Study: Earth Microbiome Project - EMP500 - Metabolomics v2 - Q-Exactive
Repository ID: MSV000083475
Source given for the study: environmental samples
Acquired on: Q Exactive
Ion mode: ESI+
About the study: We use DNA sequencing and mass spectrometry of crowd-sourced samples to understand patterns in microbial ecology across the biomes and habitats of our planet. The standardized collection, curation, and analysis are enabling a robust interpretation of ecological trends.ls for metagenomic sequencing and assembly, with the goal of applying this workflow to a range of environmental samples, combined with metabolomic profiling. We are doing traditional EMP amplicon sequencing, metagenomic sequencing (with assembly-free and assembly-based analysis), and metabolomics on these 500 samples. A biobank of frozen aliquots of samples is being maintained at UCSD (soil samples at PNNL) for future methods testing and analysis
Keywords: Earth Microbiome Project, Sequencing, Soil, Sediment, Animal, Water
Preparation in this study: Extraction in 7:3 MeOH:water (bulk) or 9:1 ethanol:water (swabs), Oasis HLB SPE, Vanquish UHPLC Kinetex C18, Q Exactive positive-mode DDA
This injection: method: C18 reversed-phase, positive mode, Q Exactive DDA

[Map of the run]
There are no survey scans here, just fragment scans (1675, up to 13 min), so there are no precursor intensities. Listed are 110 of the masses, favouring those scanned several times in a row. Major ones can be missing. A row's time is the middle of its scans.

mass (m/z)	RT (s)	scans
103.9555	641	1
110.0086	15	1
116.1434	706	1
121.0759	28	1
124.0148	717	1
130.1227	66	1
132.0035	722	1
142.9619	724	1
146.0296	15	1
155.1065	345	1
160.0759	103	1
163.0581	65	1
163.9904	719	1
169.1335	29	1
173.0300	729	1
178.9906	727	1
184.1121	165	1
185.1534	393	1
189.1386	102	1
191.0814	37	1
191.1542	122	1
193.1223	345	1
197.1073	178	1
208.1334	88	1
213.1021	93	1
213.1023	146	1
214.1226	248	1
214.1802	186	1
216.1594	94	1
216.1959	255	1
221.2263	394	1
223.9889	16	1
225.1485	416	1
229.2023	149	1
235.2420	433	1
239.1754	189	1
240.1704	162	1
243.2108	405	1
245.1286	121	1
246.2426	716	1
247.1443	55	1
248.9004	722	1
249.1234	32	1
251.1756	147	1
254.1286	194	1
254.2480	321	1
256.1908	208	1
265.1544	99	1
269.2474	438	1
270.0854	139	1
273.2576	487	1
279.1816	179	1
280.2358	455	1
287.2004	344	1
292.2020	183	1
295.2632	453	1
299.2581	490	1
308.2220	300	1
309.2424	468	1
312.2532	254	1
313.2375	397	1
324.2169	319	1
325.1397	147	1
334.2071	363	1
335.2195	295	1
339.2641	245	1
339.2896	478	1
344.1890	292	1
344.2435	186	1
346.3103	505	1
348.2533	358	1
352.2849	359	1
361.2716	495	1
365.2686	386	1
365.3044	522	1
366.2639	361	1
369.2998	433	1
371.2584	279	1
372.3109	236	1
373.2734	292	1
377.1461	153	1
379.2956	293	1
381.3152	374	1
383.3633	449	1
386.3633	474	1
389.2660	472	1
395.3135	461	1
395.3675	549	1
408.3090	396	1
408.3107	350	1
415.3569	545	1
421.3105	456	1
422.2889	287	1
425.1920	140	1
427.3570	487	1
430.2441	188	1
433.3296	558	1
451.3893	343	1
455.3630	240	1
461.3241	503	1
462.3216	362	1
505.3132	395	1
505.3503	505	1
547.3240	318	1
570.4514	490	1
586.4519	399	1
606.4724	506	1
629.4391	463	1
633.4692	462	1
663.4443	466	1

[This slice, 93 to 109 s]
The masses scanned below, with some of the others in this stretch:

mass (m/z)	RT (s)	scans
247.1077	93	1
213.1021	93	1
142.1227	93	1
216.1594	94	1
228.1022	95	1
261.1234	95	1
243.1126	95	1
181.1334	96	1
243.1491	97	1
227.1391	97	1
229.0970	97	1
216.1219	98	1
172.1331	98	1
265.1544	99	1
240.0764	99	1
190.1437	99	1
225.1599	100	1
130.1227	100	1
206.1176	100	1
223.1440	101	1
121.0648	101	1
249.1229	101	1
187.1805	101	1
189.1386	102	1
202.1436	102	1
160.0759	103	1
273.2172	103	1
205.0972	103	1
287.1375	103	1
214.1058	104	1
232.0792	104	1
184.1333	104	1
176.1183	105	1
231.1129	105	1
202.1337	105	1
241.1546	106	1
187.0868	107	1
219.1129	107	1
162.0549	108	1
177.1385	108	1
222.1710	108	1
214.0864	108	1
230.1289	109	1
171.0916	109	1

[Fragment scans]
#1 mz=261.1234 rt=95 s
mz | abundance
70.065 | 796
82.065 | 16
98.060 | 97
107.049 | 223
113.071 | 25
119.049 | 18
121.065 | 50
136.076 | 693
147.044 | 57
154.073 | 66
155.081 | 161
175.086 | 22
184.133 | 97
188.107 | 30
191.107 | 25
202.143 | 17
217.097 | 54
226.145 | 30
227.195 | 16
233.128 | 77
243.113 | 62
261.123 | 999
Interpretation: Level 2: cyclo(tyrosyl-prolyl) | C14H16N2O3 | [M+H]+ | O=C1C(Cc2ccc(O)cc2)N=C(O)C2CCCN12.
Peaks:
70.065 C4H8N+ pyrrolinium (proline/pyrrolidine immonium)
98.060 C5H8NO+ loss of C9H9NO2
107.049 C7H7O+ hydroxybenzyl
113.071 C5H9N2O+ loss of C9H8O2
119.049 C8H7O+ loss of C6H10N2O2
136.076 C8H10NO+ tyrosine immonium
147.044 C9H7O2+ loss of C5H10N2O
155.081 C7H11N2O2+ (*C1N=C(O)C2CCCN2C1=O)
188.107 C12H14NO+ loss of C2H3NO2
233.128 C13H17N2O2+ loss of CO
261.123 precursor

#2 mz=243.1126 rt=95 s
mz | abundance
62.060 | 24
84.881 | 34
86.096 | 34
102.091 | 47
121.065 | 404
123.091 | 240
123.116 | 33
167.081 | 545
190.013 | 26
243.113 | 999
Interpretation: Ion formula probably C14H15N2O2+.
Peaks:
62.060 C2H8NO+ loss of C12H7NO
121.065 C8H9O+ loss of C6H6N2O
123.091 C7H11N2+ loss of C7H4O2
167.081 C8H11N2O2+ loss of C6H4
243.113 precursor

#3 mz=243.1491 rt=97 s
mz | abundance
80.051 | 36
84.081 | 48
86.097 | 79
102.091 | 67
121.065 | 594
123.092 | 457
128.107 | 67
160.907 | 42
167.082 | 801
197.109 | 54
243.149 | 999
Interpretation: Ion formula probably C15H19N2O+. This spectrum alone may not be enough to confirm it.
Peaks:
84.081 C5H10N+ loss of C10H9NO
86.097 C5H12N+ loss of C10H7NO
102.091 C5H12NO+ loss of C10H7N
121.065 C8H9O+ loss of C7H10N2
123.092 C7H11N2+ loss of C8H8O
128.107 C7H14NO+ loss of C8H5N
243.149 precursor

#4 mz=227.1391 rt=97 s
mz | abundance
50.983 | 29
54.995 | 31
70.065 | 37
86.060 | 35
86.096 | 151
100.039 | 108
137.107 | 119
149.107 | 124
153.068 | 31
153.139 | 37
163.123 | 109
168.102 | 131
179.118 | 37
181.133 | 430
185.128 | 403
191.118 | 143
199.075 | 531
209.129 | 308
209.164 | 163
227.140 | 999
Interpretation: Ion C11H19N2O3+, likely [M+H]+ of C11H18N2O3; structure open.
Peaks:
70.065 C4H8N+ loss of C7H11NO3
86.060 C4H8NO+ loss of C7H11NO2
86.096 C5H12N+ loss of C6H7NO3
100.039 C4H6NO2+ loss of C7H13NO
137.107 C8H13N2+ loss of C3H6O3
149.107 C9H13N2+ loss of C2H6O3
153.139 C9H17N2+ loss of C2H2O3
163.123 C10H15N2+ loss of CH2O2 + H2O
168.102 C9H14NO2+ loss of C2H5NO
179.118 C10H15N2O+ loss of CH4O2
181.133 C10H17N2O+ loss of CH2O2
185.128 C9H17N2O2+ loss of C2H2O
191.118 C11H15N2O+ loss of 2 H2O
209.129 C11H17N2O2+ loss of H2O
227.140 precursor

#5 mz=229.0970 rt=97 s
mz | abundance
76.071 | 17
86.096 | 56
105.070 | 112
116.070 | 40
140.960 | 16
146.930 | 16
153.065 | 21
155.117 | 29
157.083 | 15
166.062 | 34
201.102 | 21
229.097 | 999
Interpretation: Ion C13H13N2O2+, likely [M+H]+ of C13H12N2O2; structure open.

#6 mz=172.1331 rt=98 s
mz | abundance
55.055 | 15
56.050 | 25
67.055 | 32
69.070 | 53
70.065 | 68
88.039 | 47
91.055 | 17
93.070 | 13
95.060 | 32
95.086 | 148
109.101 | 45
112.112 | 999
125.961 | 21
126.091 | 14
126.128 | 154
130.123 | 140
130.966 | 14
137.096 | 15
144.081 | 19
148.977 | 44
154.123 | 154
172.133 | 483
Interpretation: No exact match. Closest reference: 1-acetamido-4-methylcyclohexane-1-carboxylic acid, CC(=O)NC1(C(=O)O)CCC(C)CC1 ([M+H]+ 200.1281), shifted by -27.9949 (-CO). Ion C9H18NO2+, neutral C9H17NO2. The scaffold is a hypothesis.
Peaks:
55.055 C4H7+ loss of C5H11NO2
56.050 C3H6N+ loss of C6H12O2
67.055 C5H7+ loss of C4H11NO2
69.070 C5H9+ loss of C4H9NO2
70.065 C4H8N+ loss of C5H10O2
91.055 C7H7+
93.070 C7H9+
95.086 C7H11+ loss of C2H7NO2
112.112 C7H14N+ loss of C2H4O2
126.128 C8H16N+ loss of CH2O2
130.123 C7H16NO+ loss of C2H2O
154.123 C9H16NO+ loss of H2O
172.133 precursor

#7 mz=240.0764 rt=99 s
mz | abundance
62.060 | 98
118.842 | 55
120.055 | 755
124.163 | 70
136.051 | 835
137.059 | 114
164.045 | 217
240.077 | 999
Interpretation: Ion C13H10N3O2+, likely [M+H]+ of C13H9N3O2; structure open.
Peaks:
120.055 C6H6N3+ loss of C7H4O2
136.051 C6H6N3O+ loss of C7H4O
164.045 C7H6N3O2+ loss of C6H4
240.077 precursor

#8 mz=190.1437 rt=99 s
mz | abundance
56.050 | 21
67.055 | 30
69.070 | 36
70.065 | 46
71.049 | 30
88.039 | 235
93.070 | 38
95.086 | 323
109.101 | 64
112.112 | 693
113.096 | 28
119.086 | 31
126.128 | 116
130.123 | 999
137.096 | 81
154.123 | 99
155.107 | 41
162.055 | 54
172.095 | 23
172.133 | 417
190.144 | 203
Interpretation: Ion formula C9H20NO3+; adduct and structure open.
Peaks:
70.065 C4H8N+ loss of C5H12O3
88.039 C3H6NO2+ loss of C6H14O
95.086 C7H11+
109.101 C8H13+
112.112 C7H14N+ loss of C2H6O3
126.128 C8H16N+ loss of CH2O2 + H2O
130.123 C7H16NO+ loss of C2H4O2
137.096 C9H13O+ loss of 2 H2O + NH3
154.123 C9H16NO+ loss of 2 H2O
155.107 C9H15O2+ loss of H2O + NH3
172.133 C9H18NO2+ loss of H2O
190.144 precursor

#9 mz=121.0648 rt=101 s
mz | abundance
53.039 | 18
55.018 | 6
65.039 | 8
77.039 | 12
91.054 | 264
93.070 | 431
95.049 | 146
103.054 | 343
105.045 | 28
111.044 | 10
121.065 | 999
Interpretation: Ion formula C8H9O+; adduct and structure open.
Peaks:
53.039 C4H5+ loss of C4H4O
91.054 C7H7+ loss of CH2O
93.070 C7H9+ loss of CO
95.049 C6H7O+ loss of C2H2
103.054 C8H7+ loss of H2O
121.065 precursor

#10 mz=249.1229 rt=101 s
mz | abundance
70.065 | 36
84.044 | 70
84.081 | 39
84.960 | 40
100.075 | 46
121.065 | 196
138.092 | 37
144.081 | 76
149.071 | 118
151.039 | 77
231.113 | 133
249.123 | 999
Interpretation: Ion formula probably C13H17N2O3+. Another ion of the same compound would help confirm this.
Peaks:
70.065 C4H8N+ loss of C9H9NO3
84.044 C4H6NO+ loss of C9H11NO2
84.081 C5H10N+ loss of C8H7NO3
100.075 C5H10NO+ loss of C8H7NO2
121.065 C8H9O+ loss of C5H8N2O2
138.092 C8H12NO+ loss of C5H5NO2
144.081 C10H10N+ loss of C3H7NO3
149.071 C8H9N2O+ loss of C5H8O2
151.039 C8H7O3+ loss of C5H10N2
231.113 C13H15N2O2+ loss of H2O
249.123 precursor

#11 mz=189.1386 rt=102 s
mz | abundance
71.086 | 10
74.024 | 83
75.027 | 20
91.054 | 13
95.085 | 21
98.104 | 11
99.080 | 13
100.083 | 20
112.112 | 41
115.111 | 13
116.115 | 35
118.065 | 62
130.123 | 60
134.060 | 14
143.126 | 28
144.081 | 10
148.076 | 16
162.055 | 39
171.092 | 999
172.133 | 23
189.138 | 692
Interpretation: Small ions: 118.065 C8H8N+.

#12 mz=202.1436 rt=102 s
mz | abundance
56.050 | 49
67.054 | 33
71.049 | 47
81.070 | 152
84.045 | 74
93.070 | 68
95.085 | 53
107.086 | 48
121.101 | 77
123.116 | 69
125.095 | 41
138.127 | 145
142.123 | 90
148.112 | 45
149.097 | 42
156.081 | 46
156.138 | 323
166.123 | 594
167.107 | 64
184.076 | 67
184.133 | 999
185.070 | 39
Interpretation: Ion C10H20NO3+, likely [M+H]+ of C10H19NO3; structure open.
Peaks:
56.050 C3H6N+ loss of C7H14O3
71.049 C4H7O+ loss of C6H13NO2
81.070 C6H9+ loss of C4H11NO3
84.045 C4H6NO+ loss of C6H14O2
93.070 C7H9+
95.085 C7H11+ loss of C3H9NO3
107.086 C8H11+
123.116 C9H15+ loss of CH5NO3
125.095 C8H13O+ loss of C2H7NO2
138.127 C9H16N+ loss of CH2O2 + H2O
142.123 C8H16NO+ loss of C2H4O2
148.112 C10H14N+ loss of 3 H2O
149.097 C10H13O+ loss of 2 H2O + NH3
156.138 C9H18NO+ loss of CH2O2
166.123 C10H16NO+ loss of 2 H2O
167.107 C10H15O2+ loss of H2O + NH3
184.133 C10H18NO2+ loss of H2O
Chance of each structure for C10H19NO3 [M+H]+:
10% 10-amino-9-oxodecanoic acid, NCC(=O)CCCCCCCC(=O)O
90% something else

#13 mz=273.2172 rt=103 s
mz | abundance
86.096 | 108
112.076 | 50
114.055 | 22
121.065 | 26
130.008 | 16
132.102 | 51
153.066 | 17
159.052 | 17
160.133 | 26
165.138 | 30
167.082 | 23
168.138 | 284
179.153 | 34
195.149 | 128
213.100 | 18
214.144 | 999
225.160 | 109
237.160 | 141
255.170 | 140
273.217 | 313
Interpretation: Ion formula probably C14H29N2O3+. This spectrum alone may not be enough to confirm it.
Peaks:
86.096 C5H12N+ loss of C9H17NO3
112.076 C6H10NO+ loss of C8H19NO2
132.102 C6H14NO2+ loss of C8H15NO
168.138 C10H18NO+ loss of C4H11NO2
195.149 C11H19N2O+
214.144 C11H20NO3+ loss of C3H9N
225.160 C12H21N2O2+
273.217 precursor

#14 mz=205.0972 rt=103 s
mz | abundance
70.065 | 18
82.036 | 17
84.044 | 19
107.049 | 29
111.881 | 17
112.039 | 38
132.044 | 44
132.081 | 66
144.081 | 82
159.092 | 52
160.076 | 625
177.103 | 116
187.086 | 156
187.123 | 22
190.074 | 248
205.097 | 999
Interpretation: Ion formula C11H13N2O2+; adduct and structure open. Likely class: Indoles and derivatives.
Peaks:
107.049 C7H7O+ loss of C4H6N2O
112.039 C5H6NO2+ loss of C6H7N
132.044 C8H6NO+ loss of C3H7NO
132.081 C9H10N+ loss of C2H3NO2
144.081 C10H10N+ loss of CH3NO2
159.092 C10H11N2+ loss of CH2O2
160.076 C10H10NO+ loss of CH3NO
177.103 C10H13N2O+ loss of CO
187.086 C11H11N2O+ loss of H2O
190.074 C10H10N2O2+•
205.097 precursor

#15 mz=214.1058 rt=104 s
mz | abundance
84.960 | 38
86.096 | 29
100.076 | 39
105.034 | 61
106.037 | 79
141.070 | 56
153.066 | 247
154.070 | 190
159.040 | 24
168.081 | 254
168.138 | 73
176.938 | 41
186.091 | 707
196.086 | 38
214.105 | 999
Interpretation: Small ions: 153.066 C7H9N2O2+, 100.076 C5H10NO+.

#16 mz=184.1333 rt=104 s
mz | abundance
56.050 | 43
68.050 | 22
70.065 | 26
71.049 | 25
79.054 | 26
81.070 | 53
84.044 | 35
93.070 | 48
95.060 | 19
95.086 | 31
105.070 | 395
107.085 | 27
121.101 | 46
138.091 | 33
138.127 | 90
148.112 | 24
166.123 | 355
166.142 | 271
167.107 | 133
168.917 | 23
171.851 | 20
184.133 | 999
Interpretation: Appears at about the same time as scan 12, and together they fit one molecule, C10H19NO3, as [M+H]+ there and [M+H-H2O]+ here. That would make the ion C10H18NO2+.
Peaks:
56.050 C3H6N+ loss of C7H12O2
68.050 C4H6N+ loss of C6H12O2
70.065 C4H8N+ loss of C6H10O2
71.049 C4H7O+ loss of C6H11NO
79.054 C6H7+ loss of C4H11NO2
81.070 C6H9+ loss of C4H9NO2
84.044 C4H6NO+ loss of C6H12O
93.070 C7H9+ loss of C3H9NO2
95.086 C7H11+ loss of C3H7NO2
105.070 C8H9+
107.085 C8H11+ loss of C2H7NO2
138.091 C8H12NO+ loss of C2H6O
138.127 C9H16N+ loss of CH2O2
148.112 C10H14N+ loss of 2 H2O
166.123 C10H16NO+ loss of H2O
167.107 C10H15O2+ loss of NH3
184.133 precursor

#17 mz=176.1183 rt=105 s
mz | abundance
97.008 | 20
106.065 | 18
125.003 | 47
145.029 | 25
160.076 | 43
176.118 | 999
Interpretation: Ion formula probably C10H14N3+.

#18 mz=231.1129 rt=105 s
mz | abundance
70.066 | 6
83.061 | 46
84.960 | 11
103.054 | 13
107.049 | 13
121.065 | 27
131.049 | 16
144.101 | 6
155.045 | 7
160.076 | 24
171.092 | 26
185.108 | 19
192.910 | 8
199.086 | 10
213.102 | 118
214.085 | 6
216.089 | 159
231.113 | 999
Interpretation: Ion formula C13H15N2O2+; adduct and structure open.
Peaks:
83.061 C4H7N2+ loss of C9H8O2
103.054 C8H7+ loss of C5H8N2O2
107.049 C7H7O+ loss of C6H8N2O
121.065 C8H9O+ loss of C5H6N2O
131.049 C9H7O+ loss of C4H8N2O
160.076 C10H10NO+ loss of C3H5NO
171.092 C11H11N2+ loss of C2H4O2
185.108 C12H13N2+ loss of CH2O2
199.086 C12H11N2O+ loss of CH4O
213.102 C13H13N2O+ loss of H2O
216.089 C12H12N2O2+•
231.113 precursor

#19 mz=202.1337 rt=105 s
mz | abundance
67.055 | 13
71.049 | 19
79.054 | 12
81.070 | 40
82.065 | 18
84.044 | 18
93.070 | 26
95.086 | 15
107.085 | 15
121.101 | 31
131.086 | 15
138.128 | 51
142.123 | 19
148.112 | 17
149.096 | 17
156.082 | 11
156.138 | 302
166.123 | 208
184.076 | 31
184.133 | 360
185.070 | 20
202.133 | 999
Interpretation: Small ions: 138.128 C9H16N+, 93.070 C7H9+, 81.070 C6H9+.

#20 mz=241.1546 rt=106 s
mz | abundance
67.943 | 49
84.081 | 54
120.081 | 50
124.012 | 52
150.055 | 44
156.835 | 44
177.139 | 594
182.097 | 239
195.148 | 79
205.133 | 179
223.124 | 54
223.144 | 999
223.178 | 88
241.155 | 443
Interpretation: Ion C12H21N2O3+, likely [M+H]+ of C12H20N2O3; structure open.
Peaks:
84.081 C5H10N+ loss of C7H11NO3
120.081 C8H10N+ loss of C4H11NO3
177.139 C11H17N2+ loss of CH2O2 + H2O
195.148 C11H19N2O+ loss of CH2O2
205.133 C12H17N2O+ loss of 2 H2O
223.144 C12H19N2O2+ loss of H2O
241.155 precursor

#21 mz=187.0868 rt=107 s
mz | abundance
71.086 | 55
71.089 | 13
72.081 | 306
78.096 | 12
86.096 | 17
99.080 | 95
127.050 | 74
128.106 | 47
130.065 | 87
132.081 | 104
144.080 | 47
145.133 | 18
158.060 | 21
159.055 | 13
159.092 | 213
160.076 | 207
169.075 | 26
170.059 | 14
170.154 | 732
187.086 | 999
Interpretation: Ion formula probably C11H11N2O+. Another ion of the same compound would help confirm this.

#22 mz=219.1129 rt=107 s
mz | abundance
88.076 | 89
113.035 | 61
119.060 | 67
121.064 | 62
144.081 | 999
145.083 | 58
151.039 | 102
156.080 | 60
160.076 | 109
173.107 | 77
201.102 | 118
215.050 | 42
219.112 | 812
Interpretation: Ion C12H15N2O2+, likely [M+H]+ of C12H14N2O2; structure open.
Peaks:
88.076 C4H10NO+ loss of C8H5NO
113.035 C4H5N2O2+ loss of C8H10
119.060 C7H7N2+ loss of C5H8O2
121.064 C8H9O+ loss of C4H6N2O
144.081 C10H10N+ loss of C2H5NO2
156.080 C11H10N+ loss of CH5NO2
160.076 C10H10NO+ loss of C2H5NO
173.107 C11H13N2+ loss of CH2O2
201.102 C12H13N2O+ loss of H2O
219.112 precursor

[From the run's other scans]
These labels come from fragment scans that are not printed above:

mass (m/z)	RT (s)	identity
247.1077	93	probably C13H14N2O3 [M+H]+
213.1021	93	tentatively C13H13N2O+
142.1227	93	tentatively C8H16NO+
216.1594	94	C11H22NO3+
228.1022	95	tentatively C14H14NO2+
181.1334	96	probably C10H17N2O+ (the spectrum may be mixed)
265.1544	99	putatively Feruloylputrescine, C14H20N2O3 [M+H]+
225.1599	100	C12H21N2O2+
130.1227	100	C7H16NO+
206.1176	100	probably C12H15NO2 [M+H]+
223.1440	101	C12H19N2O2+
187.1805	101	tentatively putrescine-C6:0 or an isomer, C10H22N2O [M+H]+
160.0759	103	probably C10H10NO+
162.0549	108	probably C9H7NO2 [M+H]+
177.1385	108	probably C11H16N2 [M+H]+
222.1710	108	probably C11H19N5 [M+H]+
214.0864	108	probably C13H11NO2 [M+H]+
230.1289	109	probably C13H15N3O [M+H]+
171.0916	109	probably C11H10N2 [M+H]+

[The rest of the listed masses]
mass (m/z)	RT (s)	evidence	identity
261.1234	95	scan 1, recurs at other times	putatively cyclo(tyrosyl-prolyl), C14H16N2O3 [M+H]+ (perhaps background, or a peak's tail)
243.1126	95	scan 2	tentatively C14H15N2O2+
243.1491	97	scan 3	tentatively C15H19N2O+
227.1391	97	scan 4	probably C11H18N2O3 [M+H]+
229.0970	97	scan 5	probably C13H12N2O2 [M+H]+
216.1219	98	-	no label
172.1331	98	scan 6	probably C9H17NO2 [M+H]+
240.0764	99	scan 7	probably C13H9N3O2 [M+H]+
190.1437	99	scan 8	C9H20NO3+
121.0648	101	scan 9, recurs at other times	C8H9O+ (perhaps background, or a peak's tail)
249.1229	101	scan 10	tentatively C13H17N2O3+
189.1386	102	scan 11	no label
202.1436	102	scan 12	probably C10H19NO3 [M+H]+
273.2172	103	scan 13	tentatively C14H29N2O3+
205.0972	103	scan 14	C11H13N2O2+
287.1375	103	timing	probably [M+Na]+ of the molecule that gives 265.1544 (putatively Feruloylputrescine)
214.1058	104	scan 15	no label
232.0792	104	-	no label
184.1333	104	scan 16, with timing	probably [M+H-H2O]+ of the molecule that gives 202.1436 (C10H19NO3)
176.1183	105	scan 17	tentatively C10H14N3+
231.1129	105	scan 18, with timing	probably [M+NH4]+ of the molecule that gives 214.0864 (C13H11NO2)
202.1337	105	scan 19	no label
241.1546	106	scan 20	probably C12H20N2O3 [M+H]+
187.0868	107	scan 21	tentatively C11H11N2O+
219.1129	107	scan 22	probably C12H14N2O2 [M+H]+

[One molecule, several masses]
- At 99 s, 2 masses probably come from one molecule, putatively Feruloylputrescine (C14H20N2O3): 265.1544 [M+H]+ and 287.1375 [M+Na]+.
- At 102 s, 2 masses probably come from one molecule, C10H19NO3: 202.1436 [M+H]+ and 184.1333 [M+H-H2O]+.
- At 108 s, 2 masses probably come from one molecule, C13H11NO2: 214.0864 [M+H]+ and 231.1129 [M+NH4]+.